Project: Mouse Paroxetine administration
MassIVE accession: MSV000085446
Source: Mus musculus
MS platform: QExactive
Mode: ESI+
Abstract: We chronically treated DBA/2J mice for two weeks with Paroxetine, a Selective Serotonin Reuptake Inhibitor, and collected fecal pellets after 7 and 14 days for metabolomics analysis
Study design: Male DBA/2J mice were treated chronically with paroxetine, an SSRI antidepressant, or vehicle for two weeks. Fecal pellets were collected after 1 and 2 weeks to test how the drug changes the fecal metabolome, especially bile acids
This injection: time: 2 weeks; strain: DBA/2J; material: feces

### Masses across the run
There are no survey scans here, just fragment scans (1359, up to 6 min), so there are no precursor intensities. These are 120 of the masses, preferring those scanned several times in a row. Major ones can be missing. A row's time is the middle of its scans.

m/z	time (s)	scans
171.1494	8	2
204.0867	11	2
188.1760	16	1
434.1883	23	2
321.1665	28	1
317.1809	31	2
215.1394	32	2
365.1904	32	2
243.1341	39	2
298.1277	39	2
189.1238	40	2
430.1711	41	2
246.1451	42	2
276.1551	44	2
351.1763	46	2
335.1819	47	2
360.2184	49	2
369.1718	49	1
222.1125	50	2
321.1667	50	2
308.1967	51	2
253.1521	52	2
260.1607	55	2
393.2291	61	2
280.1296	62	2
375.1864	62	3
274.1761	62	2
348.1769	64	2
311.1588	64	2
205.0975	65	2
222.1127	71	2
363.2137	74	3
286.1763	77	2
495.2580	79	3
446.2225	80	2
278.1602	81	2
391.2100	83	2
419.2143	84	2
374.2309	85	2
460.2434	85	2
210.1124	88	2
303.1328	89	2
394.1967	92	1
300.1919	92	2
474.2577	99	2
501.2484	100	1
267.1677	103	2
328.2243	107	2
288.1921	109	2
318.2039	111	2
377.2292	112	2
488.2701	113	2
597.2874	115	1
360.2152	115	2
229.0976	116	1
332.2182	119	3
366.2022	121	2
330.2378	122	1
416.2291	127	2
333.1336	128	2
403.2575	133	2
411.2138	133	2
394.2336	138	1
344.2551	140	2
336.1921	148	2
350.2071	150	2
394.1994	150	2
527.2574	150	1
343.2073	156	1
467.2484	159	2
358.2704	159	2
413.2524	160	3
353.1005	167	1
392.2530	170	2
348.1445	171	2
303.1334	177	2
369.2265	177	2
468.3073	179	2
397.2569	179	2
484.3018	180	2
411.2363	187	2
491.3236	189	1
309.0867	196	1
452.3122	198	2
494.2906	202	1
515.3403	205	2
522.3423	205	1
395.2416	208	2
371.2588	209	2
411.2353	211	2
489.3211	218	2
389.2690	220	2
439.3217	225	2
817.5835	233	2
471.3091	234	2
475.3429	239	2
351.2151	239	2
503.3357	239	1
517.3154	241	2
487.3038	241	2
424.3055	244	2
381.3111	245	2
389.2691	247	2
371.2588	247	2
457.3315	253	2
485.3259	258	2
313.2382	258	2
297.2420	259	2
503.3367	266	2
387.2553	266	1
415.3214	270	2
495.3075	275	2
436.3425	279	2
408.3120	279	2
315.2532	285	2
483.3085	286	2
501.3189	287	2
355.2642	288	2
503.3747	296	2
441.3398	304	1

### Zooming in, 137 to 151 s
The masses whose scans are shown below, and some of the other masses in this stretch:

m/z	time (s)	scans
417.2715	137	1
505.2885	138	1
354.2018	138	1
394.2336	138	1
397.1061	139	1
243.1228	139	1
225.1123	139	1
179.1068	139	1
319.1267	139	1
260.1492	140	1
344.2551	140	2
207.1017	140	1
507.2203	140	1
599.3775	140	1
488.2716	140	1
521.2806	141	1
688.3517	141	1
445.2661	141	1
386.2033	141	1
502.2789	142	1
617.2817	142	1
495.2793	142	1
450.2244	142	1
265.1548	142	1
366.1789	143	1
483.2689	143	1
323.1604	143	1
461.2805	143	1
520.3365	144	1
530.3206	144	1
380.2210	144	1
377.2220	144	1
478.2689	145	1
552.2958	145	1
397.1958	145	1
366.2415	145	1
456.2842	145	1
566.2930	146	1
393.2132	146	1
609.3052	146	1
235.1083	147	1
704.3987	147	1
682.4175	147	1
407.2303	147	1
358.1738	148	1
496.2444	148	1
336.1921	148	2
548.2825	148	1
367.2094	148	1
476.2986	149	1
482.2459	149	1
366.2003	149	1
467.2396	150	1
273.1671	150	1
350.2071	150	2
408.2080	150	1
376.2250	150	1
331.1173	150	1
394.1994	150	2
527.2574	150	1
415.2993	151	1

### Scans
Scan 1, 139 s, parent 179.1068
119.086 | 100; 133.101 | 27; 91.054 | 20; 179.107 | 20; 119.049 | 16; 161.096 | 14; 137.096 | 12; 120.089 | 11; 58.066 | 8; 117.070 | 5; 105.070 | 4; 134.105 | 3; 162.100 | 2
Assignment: Likely formula C11H14O2 ([M+H]+, ion C11H15O2+).
Peaks: 179.107: C11H15O2+ (precursor); 161.096: C11H13O+ (loss of H2O); 137.096: C9H13O+ (loss of C2H2O); 133.101: C10H13+ (loss of CH2O2); 119.086: C9H11+ (loss of C2H4O2); 119.049: C8H7O+ (loss of C3H8O); 117.070: C9H9+ (loss of C2H6O2); 105.070: C8H9+ (loss of C3H6O2); 91.054: C7H7+ (loss of C4H8O2)

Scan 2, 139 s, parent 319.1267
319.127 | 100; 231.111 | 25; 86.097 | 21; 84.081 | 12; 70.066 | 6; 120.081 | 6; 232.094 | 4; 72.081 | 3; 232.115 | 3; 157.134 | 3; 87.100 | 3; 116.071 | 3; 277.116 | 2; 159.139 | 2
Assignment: Tentative composition C14H20N2NaO5+.
Peaks: 319.127: C14H20N2NaO5+ (precursor); 277.116: C12H18N2NaO4+ (loss of C2H2O); 232.094: C11H15NNaO3+ (loss of C3H5NO2); 231.111: C11H16N2NaO2+ (loss of C3H4O3); 157.134: C8H17N2O+ (loss of C6H3NaO4); 116.071: C5H10NO2+; 86.097: C5H12N+; 84.081: C5H10N+; 72.081: C4H10N+; 70.066: C4H8N+

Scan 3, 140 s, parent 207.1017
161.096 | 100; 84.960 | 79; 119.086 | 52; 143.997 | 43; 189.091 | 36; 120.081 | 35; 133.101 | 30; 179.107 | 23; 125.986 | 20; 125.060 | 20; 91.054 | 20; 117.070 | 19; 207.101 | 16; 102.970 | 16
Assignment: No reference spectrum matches. No formula scored well. Precursor loses H2O to 189.091, CO to 179.107, CH2O2 to 161.096, C2H2O3 to 133.101. By mass alone: 133.101 C10H13+, 119.086 C9H11+, 117.070 C9H9+, 91.054 C7H7+. Often a marker: 91.054 (benzyl or tropylium); isomers are possible.

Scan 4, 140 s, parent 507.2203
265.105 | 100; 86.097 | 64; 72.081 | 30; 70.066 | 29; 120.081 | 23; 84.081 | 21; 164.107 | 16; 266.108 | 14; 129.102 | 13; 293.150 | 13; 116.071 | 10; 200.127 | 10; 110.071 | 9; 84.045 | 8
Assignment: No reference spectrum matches. No formula scored well. By mass alone: 116.071 C5H10NO2+, 86.097 C5H12N+, 84.081 C5H10N+, 84.045 C4H6NO+, 72.081 C4H10N+, 70.066 C4H8N+. Often a marker: 86.097 (leucine or isoleucine immonium), 84.081 (lysine or pipecolate immonium), 70.066 (proline immonium); isomers are possible.

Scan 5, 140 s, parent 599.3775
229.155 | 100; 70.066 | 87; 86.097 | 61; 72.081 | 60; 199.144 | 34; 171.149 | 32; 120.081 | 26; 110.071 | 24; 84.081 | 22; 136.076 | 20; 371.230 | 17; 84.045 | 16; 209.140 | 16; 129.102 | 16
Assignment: Likely formula C28H50N6O8 ([M+H]+, ion C28H51N6O8+).
Peaks: 371.230: C17H31N4O5+; 229.155: C11H21N2O3+; 209.140: C10H17N4O+; 199.144: C10H19N2O2+; 171.149: C9H19N2O+; 136.076: C8H10NO+; 110.071: C5H8N3+; 86.097: C5H12N+; 84.081: C5H10N+; 84.045: C4H6NO+; 72.081: C4H10N+; 70.066: C4H8N+

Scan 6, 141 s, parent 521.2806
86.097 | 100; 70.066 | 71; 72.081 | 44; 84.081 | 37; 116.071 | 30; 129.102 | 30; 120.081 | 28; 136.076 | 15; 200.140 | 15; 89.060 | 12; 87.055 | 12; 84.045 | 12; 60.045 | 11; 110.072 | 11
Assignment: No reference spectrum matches. No formula scored well. By mass alone: 136.076 C8H10NO+, 116.071 C5H10NO2+, 89.060 C4H9O2+, 87.055 C3H7N2O+, 86.097 C5H12N+, 84.081 C5H10N+, 84.045 C4H6NO+, 72.081 C4H10N+, 70.066 C4H8N+, 60.045 C2H6NO+. Often a marker: 136.076 (tyrosine immonium), 86.097 (leucine or isoleucine immonium), 84.081 (lysine or pipecolate immonium); isomers are possible.

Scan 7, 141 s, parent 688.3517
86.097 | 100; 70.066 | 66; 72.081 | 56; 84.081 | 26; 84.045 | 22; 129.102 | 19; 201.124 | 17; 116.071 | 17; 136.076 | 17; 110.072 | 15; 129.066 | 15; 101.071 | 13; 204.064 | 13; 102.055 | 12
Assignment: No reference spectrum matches. No formula scored well. By mass alone: 129.066 C5H9N2O2+, 116.071 C5H10NO2+, 102.055 C4H8NO2+, 101.071 C4H9N2O+, 86.097 C5H12N+, 84.081 C5H10N+, 84.045 C4H6NO+, 72.081 C4H10N+, 70.066 C4H8N+. Often a marker: 86.097 (leucine or isoleucine immonium), 84.081 (lysine or pipecolate immonium), 84.045 (glutamate or glutamine fragment); isomers are possible.

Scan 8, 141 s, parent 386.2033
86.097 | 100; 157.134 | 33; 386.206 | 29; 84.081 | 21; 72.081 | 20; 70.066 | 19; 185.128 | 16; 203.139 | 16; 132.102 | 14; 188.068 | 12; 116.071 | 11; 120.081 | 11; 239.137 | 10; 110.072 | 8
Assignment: Likely formula C19H29N3O4 ([M+Na]+, ion C19H29N3NaO4+).
Peaks: 386.206: C19H29N3NaO4+ (precursor); 239.137: C10H20N2NaO3+ (loss of C9H9NO); 203.139: C9H19N2O3+ (loss of C10H10NNaO); 188.068: C9H11NNaO2+ (loss of C10H18N2O2); 185.128: C9H17N2O2+; 157.134: C8H17N2O+; 132.102: C6H14NO2+; 116.071: C5H10NO2+; 110.072: C5H8N3+; 86.097: C5H12N+; 84.081: C5H10N+; 72.081: C4H10N+; 70.066: C4H8N+
Chance of each structure for C19H29N3O4 [M+Na]+: 0.48 Val-Val-Phe, CC(C)C(N)C(=O)NC(C(=O)NC(Cc1ccccc1)C(=O)O)C(C)C; 0.52 none of these

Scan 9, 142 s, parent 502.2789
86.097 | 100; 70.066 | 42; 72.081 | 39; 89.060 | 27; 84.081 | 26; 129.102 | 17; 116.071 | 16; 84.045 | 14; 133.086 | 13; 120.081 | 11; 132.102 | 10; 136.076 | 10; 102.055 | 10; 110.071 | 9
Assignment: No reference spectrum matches. No formula scored well. By mass alone: 116.071 C5H10NO2+, 102.055 C4H8NO2+, 89.060 C4H9O2+, 86.097 C5H12N+, 84.081 C5H10N+, 84.045 C4H6NO+, 72.081 C4H10N+, 70.066 C4H8N+. Often a marker: 89.060 (polyethylene glycol unit), 86.097 (leucine or isoleucine immonium), 84.081 (lysine or pipecolate immonium); isomers are possible.

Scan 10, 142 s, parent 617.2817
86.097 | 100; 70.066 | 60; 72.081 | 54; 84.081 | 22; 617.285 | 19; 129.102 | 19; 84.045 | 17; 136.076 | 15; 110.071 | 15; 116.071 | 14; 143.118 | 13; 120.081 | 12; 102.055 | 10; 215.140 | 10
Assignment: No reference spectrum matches. No formula scored well. By mass alone: 116.071 C5H10NO2+, 102.055 C4H8NO2+, 86.097 C5H12N+, 84.081 C5H10N+, 84.045 C4H6NO+, 72.081 C4H10N+, 70.066 C4H8N+. Often a marker: 86.097 (leucine or isoleucine immonium), 84.081 (lysine or pipecolate immonium), 84.045 (glutamate or glutamine fragment); isomers are possible.

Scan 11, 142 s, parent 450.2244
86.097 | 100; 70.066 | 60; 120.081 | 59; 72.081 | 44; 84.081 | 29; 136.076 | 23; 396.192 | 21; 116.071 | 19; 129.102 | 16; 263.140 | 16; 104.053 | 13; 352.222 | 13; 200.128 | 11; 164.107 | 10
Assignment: Tentative composition C20H33N3NaO7+. This ion alone may not settle the call.
Peaks: 200.128: C10H18NO3+; 164.107: C10H14NO+; 136.076: C8H10NO+; 116.071: C5H10NO2+; 86.097: C5H12N+; 84.081: C5H10N+; 72.081: C4H10N+; 70.066: C4H8N+

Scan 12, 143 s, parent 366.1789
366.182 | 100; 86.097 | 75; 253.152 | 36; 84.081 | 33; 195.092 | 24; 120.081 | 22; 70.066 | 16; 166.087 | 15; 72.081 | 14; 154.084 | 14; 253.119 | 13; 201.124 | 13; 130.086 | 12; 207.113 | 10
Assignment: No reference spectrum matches. No formula scored well. By mass alone: 86.097 C5H12N+, 84.081 C5H10N+, 72.081 C4H10N+, 70.066 C4H8N+. Often a marker: 86.097 (leucine or isoleucine immonium), 84.081 (lysine or pipecolate immonium), 70.066 (proline immonium); isomers are possible.

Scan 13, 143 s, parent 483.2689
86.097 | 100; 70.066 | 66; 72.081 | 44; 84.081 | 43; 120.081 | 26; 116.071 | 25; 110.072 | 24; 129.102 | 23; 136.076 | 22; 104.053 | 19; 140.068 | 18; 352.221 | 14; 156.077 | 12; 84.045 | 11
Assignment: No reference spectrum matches. No formula scored well. By mass alone: 116.071 C5H10NO2+, 86.097 C5H12N+, 84.081 C5H10N+, 84.045 C4H6NO+, 72.081 C4H10N+, 70.066 C4H8N+. Often a marker: 86.097 (leucine or isoleucine immonium), 84.081 (lysine or pipecolate immonium), 70.066 (proline immonium); isomers are possible.

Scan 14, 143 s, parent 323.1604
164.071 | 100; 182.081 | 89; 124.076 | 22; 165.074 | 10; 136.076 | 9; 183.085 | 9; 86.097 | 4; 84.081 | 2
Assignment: Tentative composition C16H23N2O5+.
Peaks: 182.081: C9H12NO3+ (loss of C7H11NO2); 164.071: C9H10NO2+ (loss of C7H13NO3); 136.076: C8H10NO+ (loss of C8H13NO4); 124.076: C7H10NO+ (loss of C9H13NO4); 86.097: C5H12N+

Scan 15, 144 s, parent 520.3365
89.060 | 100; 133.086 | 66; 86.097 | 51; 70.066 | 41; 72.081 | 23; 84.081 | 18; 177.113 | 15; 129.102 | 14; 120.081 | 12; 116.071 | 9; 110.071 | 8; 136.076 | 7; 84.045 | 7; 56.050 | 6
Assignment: Tentative composition C22H50NO12+. Likely class: Organooxygen compounds.
Peaks: 177.113: C8H17O4+; 133.086: C6H13O3+; 89.060: C4H9O2+

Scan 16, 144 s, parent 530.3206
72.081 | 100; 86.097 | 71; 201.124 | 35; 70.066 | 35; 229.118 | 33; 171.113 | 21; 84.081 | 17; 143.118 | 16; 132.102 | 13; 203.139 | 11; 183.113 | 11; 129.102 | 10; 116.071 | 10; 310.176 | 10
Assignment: Likely formula C24H43N5O8 ([M+H]+, ion C24H44N5O8+). A better scan would help confirm this.
Peaks: 310.176: C15H24N3O4+; 229.118: C10H17N2O4+; 203.139: C9H19N2O3+; 201.124: C9H17N2O3+; 183.113: C9H15N2O2+; 171.113: C8H15N2O2+; 143.118: C7H15N2O+; 132.102: C6H14NO2+; 116.071: C5H10NO2+; 86.097: C5H12N+; 84.081: C5H10N+; 72.081: C4H10N+; 70.066: C4H8N+

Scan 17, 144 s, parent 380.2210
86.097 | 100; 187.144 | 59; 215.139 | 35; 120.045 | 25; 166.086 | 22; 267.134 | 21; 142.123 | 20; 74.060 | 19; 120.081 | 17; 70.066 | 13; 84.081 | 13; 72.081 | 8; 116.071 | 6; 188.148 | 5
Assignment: [M+H]+ of C19H29N3O5; a weak lead is Ile-Thr-Phe, CCC(C)C(N)C(=O)NC(C(=O)NC(Cc1ccccc1)C(=O)O)C(C)O or something close to it.
Peaks: 267.134: C13H19N2O4+ (loss of C6H11NO); 215.139: C10H19N2O3+ (loss of C9H11NO2); 187.144: C9H19N2O2+ (loss of C10H11NO3); 166.086: C9H12NO2+; 142.123: C8H16NO+; 120.045: C7H6NO+; 116.071: C5H10NO2+; 86.097: C5H12N+; 84.081: C5H10N+; 74.060: C3H8NO+; 72.081: C4H10N+; 70.066: C4H8N+

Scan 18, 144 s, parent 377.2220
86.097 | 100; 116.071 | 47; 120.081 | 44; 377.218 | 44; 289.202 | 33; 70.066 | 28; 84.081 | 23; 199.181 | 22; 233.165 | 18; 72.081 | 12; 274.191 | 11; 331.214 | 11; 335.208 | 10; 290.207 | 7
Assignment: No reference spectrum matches. Tentative formulas, best first: C16H33N4O4S+ 0.16. By mass alone: 116.071 C5H10NO2+, 86.097 C5H12N+, 84.081 C5H10N+, 72.081 C4H10N+, 70.066 C4H8N+. Often a marker: 86.097 (leucine or isoleucine immonium), 84.081 (lysine or pipecolate immonium), 70.066 (proline immonium); isomers are possible.

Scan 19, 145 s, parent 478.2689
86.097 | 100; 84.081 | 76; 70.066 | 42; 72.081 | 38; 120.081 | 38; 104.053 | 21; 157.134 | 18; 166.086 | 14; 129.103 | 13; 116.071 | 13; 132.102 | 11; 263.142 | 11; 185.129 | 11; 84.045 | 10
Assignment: Tentative composition C23H36N5O6+. A better scan would help confirm this.
Peaks: 185.129: C9H17N2O2+; 166.086: C9H12NO2+; 157.134: C8H17N2O+; 132.102: C6H14NO2+; 116.071: C5H10NO2+; 86.097: C5H12N+; 84.081: C5H10N+; 84.045: C4H6NO+; 72.081: C4H10N+; 70.066: C4H8N+

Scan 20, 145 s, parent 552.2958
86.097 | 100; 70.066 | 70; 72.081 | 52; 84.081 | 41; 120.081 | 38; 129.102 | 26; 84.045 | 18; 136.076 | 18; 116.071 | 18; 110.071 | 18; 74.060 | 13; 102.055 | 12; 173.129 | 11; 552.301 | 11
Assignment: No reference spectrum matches. No formula scored well. By mass alone: 116.071 C5H10NO2+, 102.055 C4H8NO2+, 86.097 C5H12N+, 84.081 C5H10N+, 84.045 C4H6NO+, 74.060 C3H8NO+, 72.081 C4H10N+, 70.066 C4H8N+. Often a marker: 86.097 (leucine or isoleucine immonium), 84.081 (lysine or pipecolate immonium), 84.045 (glutamate or glutamine fragment); isomers are possible.

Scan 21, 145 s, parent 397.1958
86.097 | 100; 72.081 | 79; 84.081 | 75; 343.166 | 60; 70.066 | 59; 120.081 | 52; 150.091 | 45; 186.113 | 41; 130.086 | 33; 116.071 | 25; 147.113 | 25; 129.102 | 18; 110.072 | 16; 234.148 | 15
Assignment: Likely formula C19H28N2O7 ([M+H]+, ion C19H29N2O7+).
Peaks: 343.166: C19H23N2O4+ (loss of 3 H2O); 234.148: C14H20NO2+ (loss of C5H9NO5); 186.113: C9H16NO3+; 150.091: C9H12NO+; 147.113: C6H15N2O2+; 130.086: C6H12NO2+; 116.071: C5H10NO2+; 86.097: C5H12N+; 84.081: C5H10N+; 72.081: C4H10N+; 70.066: C4H8N+

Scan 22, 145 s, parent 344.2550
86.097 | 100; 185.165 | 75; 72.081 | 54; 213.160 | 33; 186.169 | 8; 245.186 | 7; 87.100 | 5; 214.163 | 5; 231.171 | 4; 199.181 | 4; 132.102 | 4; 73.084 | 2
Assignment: Likely formula C17H33N3O4 ([M+H]+, ion C17H34N3O4+). Likely class: Polypeptides.
Peaks: 245.186: C12H25N2O3+ (loss of C5H9NO); 213.160: C11H21N2O2+ (loss of C6H13NO2); 185.165: C10H21N2O+ (loss of C7H13NO3); 86.097: C5H12N+; 72.081: C4H10N+
Chance of each structure for C17H33N3O4 [M+H]+: 0.06 Val-Ile-Ile, CCC(C)C(NC(=O)C(NC(=O)C(N)C(C)C)C(C)CC)C(=O)O; 0.04 Val-Ile-Leu, CCC(C)C(NC(=O)C(N)C(C)C)C(=O)NC(CC(C)C)C(=O)O; 0.03 Val-Leu-Ile, CCC(C)C(NC(=O)C(CC(C)C)NC(=O)C(N)C(C)C)C(=O)O; 0.87 none of these

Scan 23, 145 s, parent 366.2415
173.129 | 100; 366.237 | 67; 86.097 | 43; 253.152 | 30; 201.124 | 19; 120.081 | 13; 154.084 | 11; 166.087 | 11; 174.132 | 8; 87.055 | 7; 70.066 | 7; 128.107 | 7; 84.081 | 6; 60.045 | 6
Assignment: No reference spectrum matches. No formula scored well. By mass alone: 87.055 C3H7N2O+, 86.097 C5H12N+, 84.081 C5H10N+, 70.066 C4H8N+, 60.045 C2H6NO+. Often a marker: 86.097 (leucine or isoleucine immonium); isomers are possible.

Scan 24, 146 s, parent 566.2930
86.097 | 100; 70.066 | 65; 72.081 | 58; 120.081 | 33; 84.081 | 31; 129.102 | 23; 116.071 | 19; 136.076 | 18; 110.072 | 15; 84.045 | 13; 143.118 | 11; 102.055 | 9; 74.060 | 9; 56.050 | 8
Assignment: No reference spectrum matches. No formula scored well. By mass alone: 116.071 C5H10NO2+, 102.055 C4H8NO2+, 86.097 C5H12N+, 84.081 C5H10N+, 84.045 C4H6NO+, 74.060 C3H8NO+, 72.081 C4H10N+, 70.066 C4H8N+, 56.050 C3H6N+. Often a marker: 86.097 (leucine or isoleucine immonium), 84.081 (lysine or pipecolate immonium), 70.066 (proline immonium); isomers are possible.

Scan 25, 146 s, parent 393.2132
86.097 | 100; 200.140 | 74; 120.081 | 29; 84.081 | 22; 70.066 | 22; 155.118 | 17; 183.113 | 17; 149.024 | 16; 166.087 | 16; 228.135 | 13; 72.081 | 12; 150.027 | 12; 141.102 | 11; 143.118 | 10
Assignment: [M+H]+ of C19H28N4O5; a weak lead is Asn-Ile-Phe, CCC(C)C(NC(=O)C(N)CC(N)=O)C(=O)NC(Cc1ccccc1)C(=O)O or something close to it. Likely class: Polypeptides.
Peaks: 228.135: C10H18N3O3+ (loss of C9H11NO2); 200.140: C9H18N3O2+ (loss of C10H11NO3); 183.113: C9H15N2O2+; 166.087: C9H12NO2+; 155.118: C8H15N2O+; 149.024: C8H5O3+; 143.118: C7H15N2O+; 141.102: C7H13N2O+; 86.097: C5H12N+; 84.081: C5H10N+; 72.081: C4H10N+; 70.066: C4H8N+
Chance of each structure for C19H28N4O5 [M+H]+: 0.09 Asn-Ile-Phe, CCC(C)C(NC(=O)C(N)CC(N)=O)C(=O)NC(Cc1ccccc1)C(=O)O; 0.08 Asn-Leu-Phe, CC(C)CC(NC(=O)C(N)CC(N)=O)C(=O)NC(Cc1ccccc1)C(=O)O; 0.83 none of these

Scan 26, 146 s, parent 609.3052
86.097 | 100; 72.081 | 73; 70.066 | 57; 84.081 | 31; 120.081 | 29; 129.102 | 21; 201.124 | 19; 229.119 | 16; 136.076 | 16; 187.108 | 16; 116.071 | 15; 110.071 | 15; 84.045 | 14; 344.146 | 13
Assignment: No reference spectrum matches. No formula scored well. By mass alone: 116.071 C5H10NO2+, 86.097 C5H12N+, 84.081 C5H10N+, 84.045 C4H6NO+, 72.081 C4H10N+, 70.066 C4H8N+. Often a marker: 86.097 (leucine or isoleucine immonium), 84.081 (lysine or pipecolate immonium), 70.066 (proline immonium); isomers are possible.

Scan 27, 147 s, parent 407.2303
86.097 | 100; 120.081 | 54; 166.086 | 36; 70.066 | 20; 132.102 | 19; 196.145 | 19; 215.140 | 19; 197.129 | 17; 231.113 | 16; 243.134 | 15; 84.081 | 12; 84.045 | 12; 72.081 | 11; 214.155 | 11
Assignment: [M+H]+ of C20H30N4O5; a weak lead is Gln-Leu-Phe, CC(C)CC(NC(=O)C(N)CCC(N)=O)C(=O)NC(Cc1ccccc1)C(=O)O or something close to it.
Peaks: 243.134: C11H19N2O4+ (loss of C9H12N2O); 231.113: C13H15N2O2+ (loss of C7H16N2O3); 215.140: C10H19N2O3+ (loss of C10H12N2O2); 214.155: C10H20N3O2+ (loss of C10H11NO3); 197.129: C10H17N2O2+; 196.145: C10H18N3O+; 166.086: C9H12NO2+; 132.102: C6H14NO2+; 86.097: C5H12N+; 84.081: C5H10N+; 84.045: C4H6NO+; 72.081: C4H10N+; 70.066: C4H8N+

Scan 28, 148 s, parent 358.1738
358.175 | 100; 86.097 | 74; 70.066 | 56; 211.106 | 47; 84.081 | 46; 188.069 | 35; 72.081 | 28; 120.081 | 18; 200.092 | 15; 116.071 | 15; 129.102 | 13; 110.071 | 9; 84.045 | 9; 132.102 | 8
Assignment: Tentative composition C17H25N3NaO4+.
Peaks: 358.175: C17H25N3NaO4+ (precursor); 211.106: C8H16N2NaO3+ (loss of C9H9NO); 200.092: C9H14NO4+ (loss of C8H11N2Na); 188.069: C9H11NNaO2+ (loss of C8H14N2O2); 132.102: C6H14NO2+; 116.071: C5H10NO2+; 110.071: C5H8N3+; 86.097: C5H12N+; 84.081: C5H10N+; 84.045: C4H6NO+; 72.081: C4H10N+; 70.066: C4H8N+

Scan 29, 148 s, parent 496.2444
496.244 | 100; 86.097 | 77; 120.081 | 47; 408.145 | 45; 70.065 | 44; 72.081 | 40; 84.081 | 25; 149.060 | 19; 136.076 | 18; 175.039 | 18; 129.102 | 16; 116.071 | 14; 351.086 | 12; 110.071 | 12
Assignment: Tentative composition C27H34N3O6+. The call may need more than this one scan.
Peaks: 496.244: C27H34N3O6+ (precursor); 408.145: C23H22NO6+ (loss of C4H12N2); 351.086: C20H15O6+ (loss of C7H19N3); 175.039: C10H7O3+; 149.060: C9H9O2+; 136.076: C8H10NO+; 116.071: C5H10NO2+; 110.071: C5H8N3+; 86.097: C5H12N+; 84.081: C5H10N+; 72.081: C4H10N+; 70.065: C4H8N+

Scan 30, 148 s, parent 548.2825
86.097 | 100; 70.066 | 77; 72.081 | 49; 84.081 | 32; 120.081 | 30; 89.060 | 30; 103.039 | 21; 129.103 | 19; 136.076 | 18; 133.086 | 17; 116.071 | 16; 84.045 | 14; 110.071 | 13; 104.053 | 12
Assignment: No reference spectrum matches. Tentative formulas, best first: C24H42N3O11+ 0.12. By mass alone: 116.071 C5H10NO2+, 103.039 C4H7O3+, 89.060 C4H9O2+, 86.097 C5H12N+, 84.081 C5H10N+, 84.045 C4H6NO+, 72.081 C4H10N+, 70.066 C4H8N+. Often a marker: 89.060 (polyethylene glycol unit), 86.097 (leucine or isoleucine immonium), 84.081 (lysine or pipecolate immonium); isomers are possible.

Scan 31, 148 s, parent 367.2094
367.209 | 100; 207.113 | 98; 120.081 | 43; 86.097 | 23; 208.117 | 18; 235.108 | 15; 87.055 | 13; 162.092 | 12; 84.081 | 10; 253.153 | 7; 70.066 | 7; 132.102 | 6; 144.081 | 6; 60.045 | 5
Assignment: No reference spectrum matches. Tentative formulas, best first: C16H27N6O4+ 0.09. By mass alone: 144.081 C10H10N+, 87.055 C3H7N2O+, 86.097 C5H12N+, 84.081 C5H10N+, 70.066 C4H8N+, 60.045 C2H6NO+. Often a marker: 86.097 (leucine or isoleucine immonium); isomers are possible.

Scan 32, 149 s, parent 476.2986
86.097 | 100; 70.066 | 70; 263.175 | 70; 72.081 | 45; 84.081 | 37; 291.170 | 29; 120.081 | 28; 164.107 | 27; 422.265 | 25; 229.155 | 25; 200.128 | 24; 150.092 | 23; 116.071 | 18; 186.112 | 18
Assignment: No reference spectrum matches. No formula scored well. Precursor loses 3 H2O to 422.265. By mass alone: 116.071 C5H10NO2+, 86.097 C5H12N+, 84.081 C5H10N+, 72.081 C4H10N+, 70.066 C4H8N+. Often a marker: 86.097 (leucine or isoleucine immonium), 84.081 (lysine or pipecolate immonium), 70.066 (proline immonium); isomers are possible.

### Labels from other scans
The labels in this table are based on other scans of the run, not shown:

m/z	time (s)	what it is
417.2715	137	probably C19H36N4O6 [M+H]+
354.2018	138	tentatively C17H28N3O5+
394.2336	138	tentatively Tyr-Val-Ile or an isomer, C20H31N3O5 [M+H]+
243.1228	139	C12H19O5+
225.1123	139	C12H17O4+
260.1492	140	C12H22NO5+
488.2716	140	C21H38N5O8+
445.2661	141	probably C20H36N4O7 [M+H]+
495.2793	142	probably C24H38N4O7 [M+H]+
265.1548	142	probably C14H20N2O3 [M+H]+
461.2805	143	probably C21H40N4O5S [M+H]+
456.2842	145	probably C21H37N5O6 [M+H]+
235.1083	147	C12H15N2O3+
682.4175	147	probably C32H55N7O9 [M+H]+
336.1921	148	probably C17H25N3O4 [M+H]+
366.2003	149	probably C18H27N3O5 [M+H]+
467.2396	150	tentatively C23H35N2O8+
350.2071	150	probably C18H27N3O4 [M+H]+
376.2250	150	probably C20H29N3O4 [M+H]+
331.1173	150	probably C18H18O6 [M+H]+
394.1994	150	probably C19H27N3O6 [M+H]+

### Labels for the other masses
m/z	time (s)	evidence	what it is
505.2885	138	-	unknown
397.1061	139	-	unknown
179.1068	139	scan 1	probably C11H14O2 [M+H]+
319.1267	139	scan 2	tentatively C14H20N2NaO5+
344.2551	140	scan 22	probably C17H33N3O4 [M+H]+
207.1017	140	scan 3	unknown
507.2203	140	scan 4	unknown
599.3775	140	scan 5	probably C28H50N6O8 [M+H]+
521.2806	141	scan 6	unknown
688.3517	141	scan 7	unknown
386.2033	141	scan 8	probably C19H29N3O4 [M+Na]+
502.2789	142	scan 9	unknown
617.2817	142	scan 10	unknown
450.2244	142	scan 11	tentatively C20H33N3NaO7+
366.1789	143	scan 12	unknown
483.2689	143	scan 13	unknown
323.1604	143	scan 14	tentatively C16H23N2O5+
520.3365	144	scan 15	tentatively C22H50NO12+
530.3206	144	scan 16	probably C24H43N5O8 [M+H]+
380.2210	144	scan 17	tentatively Ile-Thr-Phe or an isomer, C19H29N3O5 [M+H]+
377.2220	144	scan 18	unknown
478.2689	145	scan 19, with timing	tentatively C23H36N5O6+, though it may just be [M+Na]+ of the molecule that gives 456.2842 (C21H37N5O6)
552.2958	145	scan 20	unknown
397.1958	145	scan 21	probably C19H28N2O7 [M+H]+
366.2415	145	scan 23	unknown
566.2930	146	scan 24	unknown
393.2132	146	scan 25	tentatively Asn-Ile-Phe or an isomer, C19H28N4O5 [M+H]+
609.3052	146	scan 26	unknown
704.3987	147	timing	probably [M+Na]+ of the molecule that gives 682.4175 (C32H55N7O9)
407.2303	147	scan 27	tentatively Gln-Leu-Phe or an isomer, C20H30N4O5 [M+H]+
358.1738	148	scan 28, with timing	probably [M+Na]+ of the molecule that gives 336.1921 (C17H25N3O4)
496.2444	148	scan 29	tentatively C27H34N3O6+
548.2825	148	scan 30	unknown
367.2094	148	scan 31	unknown
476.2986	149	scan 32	unknown
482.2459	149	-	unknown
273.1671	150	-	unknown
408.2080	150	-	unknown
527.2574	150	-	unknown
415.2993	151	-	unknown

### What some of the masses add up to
- At 147 s, 2 masses probably come from one molecule, C32H55N7O9: 682.4175 [M+H]+ and 704.3987 [M+Na]+.
- At 148 s, 2 masses probably come from one molecule, C17H25N3O4: 336.1921 [M+H]+ and 358.1738 [M+Na]+.